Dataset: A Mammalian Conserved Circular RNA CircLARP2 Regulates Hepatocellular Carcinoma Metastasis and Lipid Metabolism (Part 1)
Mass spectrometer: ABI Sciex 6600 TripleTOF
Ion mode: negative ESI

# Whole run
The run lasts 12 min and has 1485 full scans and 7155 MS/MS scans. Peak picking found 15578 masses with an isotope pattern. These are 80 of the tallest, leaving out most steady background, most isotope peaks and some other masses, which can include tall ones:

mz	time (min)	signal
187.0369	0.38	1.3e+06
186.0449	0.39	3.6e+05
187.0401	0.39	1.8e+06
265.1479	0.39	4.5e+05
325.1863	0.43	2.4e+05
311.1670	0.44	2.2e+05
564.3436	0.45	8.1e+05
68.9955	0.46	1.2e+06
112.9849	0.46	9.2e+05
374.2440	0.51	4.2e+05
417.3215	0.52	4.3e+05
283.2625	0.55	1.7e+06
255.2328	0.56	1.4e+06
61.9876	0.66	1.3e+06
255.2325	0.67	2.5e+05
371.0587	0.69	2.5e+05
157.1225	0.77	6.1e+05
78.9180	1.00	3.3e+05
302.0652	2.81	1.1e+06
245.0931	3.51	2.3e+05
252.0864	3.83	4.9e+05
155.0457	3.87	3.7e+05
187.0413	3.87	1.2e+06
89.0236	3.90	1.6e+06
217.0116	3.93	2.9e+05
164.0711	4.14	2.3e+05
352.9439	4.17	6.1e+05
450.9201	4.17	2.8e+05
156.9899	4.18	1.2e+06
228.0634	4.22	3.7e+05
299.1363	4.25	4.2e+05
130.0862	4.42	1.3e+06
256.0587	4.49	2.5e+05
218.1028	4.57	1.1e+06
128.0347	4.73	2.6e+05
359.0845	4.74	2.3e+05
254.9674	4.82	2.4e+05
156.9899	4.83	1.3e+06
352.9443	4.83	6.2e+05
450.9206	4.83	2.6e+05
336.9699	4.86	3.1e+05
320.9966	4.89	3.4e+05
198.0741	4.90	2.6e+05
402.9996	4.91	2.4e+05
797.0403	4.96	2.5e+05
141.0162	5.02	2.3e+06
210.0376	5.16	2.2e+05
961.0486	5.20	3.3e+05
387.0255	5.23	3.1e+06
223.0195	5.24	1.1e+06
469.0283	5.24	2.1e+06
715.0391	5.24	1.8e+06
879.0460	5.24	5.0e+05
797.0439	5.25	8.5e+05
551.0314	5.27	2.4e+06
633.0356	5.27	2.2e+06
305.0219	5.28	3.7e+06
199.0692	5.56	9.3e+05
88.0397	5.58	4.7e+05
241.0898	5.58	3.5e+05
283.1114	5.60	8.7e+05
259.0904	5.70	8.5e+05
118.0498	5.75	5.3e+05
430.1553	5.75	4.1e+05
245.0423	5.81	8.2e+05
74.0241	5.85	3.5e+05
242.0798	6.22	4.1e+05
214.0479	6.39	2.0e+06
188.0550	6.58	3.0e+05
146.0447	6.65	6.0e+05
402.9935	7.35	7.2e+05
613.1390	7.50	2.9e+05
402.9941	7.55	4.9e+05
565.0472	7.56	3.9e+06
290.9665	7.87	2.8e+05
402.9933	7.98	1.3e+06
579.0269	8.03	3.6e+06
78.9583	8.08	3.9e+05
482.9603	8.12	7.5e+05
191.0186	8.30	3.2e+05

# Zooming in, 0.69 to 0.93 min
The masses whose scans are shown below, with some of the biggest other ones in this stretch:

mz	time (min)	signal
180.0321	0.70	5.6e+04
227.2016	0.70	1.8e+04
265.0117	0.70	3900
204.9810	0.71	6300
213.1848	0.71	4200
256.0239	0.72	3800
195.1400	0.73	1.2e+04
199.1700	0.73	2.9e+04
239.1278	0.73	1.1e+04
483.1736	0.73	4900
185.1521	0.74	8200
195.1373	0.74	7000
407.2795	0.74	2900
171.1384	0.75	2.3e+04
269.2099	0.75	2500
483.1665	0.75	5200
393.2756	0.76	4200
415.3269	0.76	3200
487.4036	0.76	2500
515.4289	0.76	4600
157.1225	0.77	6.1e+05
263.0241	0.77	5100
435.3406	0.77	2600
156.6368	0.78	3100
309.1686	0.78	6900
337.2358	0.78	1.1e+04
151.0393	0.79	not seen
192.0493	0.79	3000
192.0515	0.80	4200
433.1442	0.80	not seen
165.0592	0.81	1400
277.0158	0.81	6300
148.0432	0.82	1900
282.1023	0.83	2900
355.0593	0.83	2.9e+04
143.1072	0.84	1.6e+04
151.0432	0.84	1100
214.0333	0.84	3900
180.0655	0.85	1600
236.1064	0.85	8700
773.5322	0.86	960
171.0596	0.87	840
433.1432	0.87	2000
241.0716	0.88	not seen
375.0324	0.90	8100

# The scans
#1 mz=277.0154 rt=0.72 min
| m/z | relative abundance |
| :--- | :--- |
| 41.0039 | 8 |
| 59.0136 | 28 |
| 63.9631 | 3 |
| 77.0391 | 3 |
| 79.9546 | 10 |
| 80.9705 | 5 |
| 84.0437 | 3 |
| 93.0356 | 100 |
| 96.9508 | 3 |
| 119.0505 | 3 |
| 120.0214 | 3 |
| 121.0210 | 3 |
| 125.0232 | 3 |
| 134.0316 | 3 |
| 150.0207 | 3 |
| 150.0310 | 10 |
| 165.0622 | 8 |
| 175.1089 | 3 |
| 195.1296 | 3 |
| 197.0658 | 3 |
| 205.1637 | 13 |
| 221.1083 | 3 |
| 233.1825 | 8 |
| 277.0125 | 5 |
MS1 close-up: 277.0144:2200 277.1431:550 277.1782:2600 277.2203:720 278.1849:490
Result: Ion formula probably C13H9O5S-. A better scan would help confirm this. The spectrum may be mixed.

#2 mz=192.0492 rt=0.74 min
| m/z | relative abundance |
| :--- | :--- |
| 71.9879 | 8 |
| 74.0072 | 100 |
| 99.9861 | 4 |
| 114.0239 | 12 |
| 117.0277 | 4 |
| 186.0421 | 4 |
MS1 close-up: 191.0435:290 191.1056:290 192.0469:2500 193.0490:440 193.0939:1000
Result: C10H10NOS-; most likely C10H11NOS as [M-H]-. No structure assigned. (p = 0.89). Likely class: Benzene and substituted derivatives. A better scan would help confirm this.
Candidates for C10H11NOS [M-H]-, with the chance of each:
- N-ethanethioyl-2-phenylacetamide, CC(=S)NC(=O)Cc1ccccc1: 18%
- O=C(Cc1ccccc1)NC=CS (in silico): 9%
- something else: 73%
Peak assignments:
- 74.0072 C2H4NS- (loss of C8H6O)

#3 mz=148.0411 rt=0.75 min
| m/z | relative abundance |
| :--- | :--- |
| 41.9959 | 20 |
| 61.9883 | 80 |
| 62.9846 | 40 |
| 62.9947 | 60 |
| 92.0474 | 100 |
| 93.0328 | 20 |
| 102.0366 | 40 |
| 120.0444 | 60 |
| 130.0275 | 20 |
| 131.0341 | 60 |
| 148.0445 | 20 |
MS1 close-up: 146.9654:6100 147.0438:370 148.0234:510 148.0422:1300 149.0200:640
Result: The ion is C8H6NO2-. A better scan would help confirm this. Some main peaks are unassigned, so the spectrum may be mixed.

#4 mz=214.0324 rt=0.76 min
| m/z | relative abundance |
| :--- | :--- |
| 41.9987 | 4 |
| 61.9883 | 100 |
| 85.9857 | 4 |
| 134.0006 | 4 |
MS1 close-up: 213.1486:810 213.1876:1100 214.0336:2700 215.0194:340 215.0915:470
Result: Candidate ion formulas, none certain: C6H7F3NO4- 0.11.

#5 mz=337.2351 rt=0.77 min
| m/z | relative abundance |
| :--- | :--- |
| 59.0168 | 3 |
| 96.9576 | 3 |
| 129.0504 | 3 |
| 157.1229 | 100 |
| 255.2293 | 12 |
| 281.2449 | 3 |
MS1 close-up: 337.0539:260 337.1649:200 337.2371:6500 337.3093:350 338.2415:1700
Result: Ion formula probably C18H34NaO4-. Another ion of the same compound would help confirm this. (p = 0.52).
Peak assignments:
- 157.1229 C9H17O2- (loss of C9H17NaO2)

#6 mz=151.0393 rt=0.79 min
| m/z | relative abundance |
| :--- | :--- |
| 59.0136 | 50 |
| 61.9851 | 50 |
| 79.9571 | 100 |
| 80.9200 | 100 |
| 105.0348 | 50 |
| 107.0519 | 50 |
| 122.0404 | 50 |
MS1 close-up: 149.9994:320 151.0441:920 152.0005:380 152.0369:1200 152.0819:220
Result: The ion is C8H7O3-. Some main peaks are unassigned, so the spectrum may be mixed.

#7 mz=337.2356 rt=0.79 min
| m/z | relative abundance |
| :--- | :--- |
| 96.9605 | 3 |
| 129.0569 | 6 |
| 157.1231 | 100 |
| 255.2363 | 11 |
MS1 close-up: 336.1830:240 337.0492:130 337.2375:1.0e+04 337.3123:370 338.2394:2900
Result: Ion formula probably C18H34NaO4-. Another ion of the same compound would help confirm this. (p = 0.60).
Peak assignments:
- 157.1231 C9H17O2- (loss of C9H17NaO2)

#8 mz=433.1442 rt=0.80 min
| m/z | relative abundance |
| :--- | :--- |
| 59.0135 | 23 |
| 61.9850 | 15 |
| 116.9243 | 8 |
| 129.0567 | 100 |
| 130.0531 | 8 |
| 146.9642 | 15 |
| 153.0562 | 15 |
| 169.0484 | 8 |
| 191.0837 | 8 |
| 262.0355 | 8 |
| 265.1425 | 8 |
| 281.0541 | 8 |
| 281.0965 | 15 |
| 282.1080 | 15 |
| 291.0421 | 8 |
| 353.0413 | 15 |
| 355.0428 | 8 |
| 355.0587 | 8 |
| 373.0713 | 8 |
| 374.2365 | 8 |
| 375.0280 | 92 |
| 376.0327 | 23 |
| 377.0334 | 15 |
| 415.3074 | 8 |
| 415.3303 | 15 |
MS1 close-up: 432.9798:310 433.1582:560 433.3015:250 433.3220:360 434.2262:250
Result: By mass alone: 153.0562 C8H9O3-, 59.0135 C2H3O2-.

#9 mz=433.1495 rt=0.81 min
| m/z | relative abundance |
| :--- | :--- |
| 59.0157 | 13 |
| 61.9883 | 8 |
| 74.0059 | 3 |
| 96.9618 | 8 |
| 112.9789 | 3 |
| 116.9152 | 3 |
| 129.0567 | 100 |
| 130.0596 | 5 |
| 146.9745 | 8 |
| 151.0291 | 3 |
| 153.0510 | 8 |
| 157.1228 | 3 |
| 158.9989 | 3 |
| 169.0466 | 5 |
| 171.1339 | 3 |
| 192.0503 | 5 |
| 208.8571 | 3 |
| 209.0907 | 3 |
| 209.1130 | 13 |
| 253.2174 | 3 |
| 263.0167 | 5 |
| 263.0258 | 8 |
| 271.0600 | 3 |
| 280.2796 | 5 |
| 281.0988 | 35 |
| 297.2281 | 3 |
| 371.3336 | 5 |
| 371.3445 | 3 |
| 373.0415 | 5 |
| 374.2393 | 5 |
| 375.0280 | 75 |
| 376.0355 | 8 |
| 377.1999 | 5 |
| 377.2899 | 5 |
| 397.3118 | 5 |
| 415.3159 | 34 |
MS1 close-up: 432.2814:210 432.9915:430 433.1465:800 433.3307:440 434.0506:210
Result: Ion formula probably C22H25O9-. The spectrum may be mixed.

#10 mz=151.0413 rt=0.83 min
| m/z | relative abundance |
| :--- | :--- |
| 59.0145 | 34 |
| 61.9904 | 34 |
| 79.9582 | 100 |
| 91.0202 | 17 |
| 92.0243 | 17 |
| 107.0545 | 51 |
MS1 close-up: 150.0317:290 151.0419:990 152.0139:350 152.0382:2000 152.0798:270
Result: Losses from the precursor: C2H4O2 to 91.0202. By mass alone: 59.0145 C2H3O2-.

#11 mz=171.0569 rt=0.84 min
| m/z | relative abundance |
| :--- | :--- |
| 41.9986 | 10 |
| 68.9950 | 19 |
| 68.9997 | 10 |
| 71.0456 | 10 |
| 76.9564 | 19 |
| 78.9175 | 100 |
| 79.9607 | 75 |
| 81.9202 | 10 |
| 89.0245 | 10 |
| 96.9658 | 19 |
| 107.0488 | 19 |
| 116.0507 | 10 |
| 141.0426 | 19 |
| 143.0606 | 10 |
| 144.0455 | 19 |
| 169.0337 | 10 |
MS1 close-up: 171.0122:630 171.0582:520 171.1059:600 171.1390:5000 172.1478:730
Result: By mass alone: 143.0606 C9H7N2-, 116.0507 C8H6N-. The spectrum may be mixed.

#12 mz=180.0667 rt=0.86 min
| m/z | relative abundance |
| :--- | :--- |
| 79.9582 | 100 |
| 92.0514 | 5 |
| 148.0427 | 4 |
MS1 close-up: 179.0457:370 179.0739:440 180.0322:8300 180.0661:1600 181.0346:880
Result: Ion formula probably C9H10NO3-. This spectrum alone may not be enough to confirm it. Some main peaks are unassigned, so the spectrum may be mixed. The spectrum may be mixed.

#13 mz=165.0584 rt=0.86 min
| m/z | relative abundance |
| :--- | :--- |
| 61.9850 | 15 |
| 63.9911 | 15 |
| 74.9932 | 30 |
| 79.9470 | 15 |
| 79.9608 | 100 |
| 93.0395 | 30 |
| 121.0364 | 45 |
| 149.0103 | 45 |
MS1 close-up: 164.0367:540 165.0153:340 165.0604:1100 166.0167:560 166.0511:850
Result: The ion is C6H13O3S-. A better scan would help confirm this. Some main peaks are unassigned, so the spectrum may be mixed.

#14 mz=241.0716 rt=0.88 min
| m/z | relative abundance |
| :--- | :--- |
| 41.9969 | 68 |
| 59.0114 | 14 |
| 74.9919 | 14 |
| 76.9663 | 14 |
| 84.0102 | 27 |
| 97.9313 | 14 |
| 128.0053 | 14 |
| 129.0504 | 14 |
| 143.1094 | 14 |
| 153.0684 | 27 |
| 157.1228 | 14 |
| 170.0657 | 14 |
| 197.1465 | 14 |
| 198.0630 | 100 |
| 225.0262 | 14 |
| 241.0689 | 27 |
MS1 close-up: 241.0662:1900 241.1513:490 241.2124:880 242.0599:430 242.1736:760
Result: The ion is C12H9N4O2-. A better scan would help confirm this. Some main peaks are unassigned, so the spectrum may be mixed.

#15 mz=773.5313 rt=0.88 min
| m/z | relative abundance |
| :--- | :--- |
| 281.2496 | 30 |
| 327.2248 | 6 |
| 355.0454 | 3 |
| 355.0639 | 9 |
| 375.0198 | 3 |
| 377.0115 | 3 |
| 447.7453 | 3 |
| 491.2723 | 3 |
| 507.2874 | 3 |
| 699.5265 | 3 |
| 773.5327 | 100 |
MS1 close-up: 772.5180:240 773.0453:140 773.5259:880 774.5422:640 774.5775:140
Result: C42H78O10P-; most likely C42H79O10P as [M-H]-. No structure assigned. (p = 0.90).
Peak assignments:
- 281.2496 C18H33O2-
- 773.5327 C42H78O10P- precursor

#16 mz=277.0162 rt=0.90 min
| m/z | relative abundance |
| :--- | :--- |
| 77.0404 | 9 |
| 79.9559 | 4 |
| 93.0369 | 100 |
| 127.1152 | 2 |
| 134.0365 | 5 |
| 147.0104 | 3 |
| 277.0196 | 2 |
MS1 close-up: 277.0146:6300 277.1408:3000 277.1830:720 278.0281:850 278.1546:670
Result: C13H9O5S-; most likely C13H10O5S as [M-H]-. No structure assigned.

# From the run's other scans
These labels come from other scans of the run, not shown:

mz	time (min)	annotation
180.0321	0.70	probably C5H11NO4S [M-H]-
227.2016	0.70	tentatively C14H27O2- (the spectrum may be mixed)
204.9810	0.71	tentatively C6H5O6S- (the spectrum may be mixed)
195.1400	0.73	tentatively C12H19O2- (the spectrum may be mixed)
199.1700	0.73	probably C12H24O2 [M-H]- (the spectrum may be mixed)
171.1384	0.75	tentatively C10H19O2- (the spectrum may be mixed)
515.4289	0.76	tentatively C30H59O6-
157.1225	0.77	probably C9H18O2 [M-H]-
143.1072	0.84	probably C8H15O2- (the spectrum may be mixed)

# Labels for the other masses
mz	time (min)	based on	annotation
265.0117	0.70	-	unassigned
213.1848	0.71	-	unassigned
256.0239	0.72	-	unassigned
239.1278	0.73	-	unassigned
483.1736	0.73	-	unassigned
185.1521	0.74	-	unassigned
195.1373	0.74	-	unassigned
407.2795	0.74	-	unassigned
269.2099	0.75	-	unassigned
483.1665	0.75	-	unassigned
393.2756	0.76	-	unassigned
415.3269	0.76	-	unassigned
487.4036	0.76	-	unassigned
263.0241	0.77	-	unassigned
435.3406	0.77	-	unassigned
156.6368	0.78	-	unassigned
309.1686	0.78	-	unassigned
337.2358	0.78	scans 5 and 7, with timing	probably [2M+Na-2H]- of the molecule that gives 157.1225 (C9H18O2)
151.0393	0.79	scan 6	probably C8H7O3- (the spectrum may be mixed) (not in the survey scan, so doubtful)
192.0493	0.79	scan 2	probably C10H11NOS [M-H]-
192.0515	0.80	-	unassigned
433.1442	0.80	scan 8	unassigned
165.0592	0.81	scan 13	probably C6H13O3S- (the spectrum may be mixed)
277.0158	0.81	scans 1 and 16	probably C13H10O5S [M-H]-
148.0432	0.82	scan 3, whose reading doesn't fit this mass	unassigned
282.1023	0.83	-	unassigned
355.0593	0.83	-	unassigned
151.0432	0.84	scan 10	unassigned
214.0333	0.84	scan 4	unassigned
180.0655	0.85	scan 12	tentatively C9H10NO3- (the spectrum may be mixed)
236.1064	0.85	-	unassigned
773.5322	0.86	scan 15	probably C42H79O10P [M-H]-
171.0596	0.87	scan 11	unassigned
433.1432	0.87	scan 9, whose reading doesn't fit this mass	unassigned
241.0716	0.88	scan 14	probably C12H9N4O2- (the spectrum may be mixed) (not in the survey scan, so doubtful)
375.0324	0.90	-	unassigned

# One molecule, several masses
- At 0.77 min, 2 masses probably come from one molecule, C9H18O2: 157.1225 [M-H]- and 337.2358 [2M+Na-2H]-.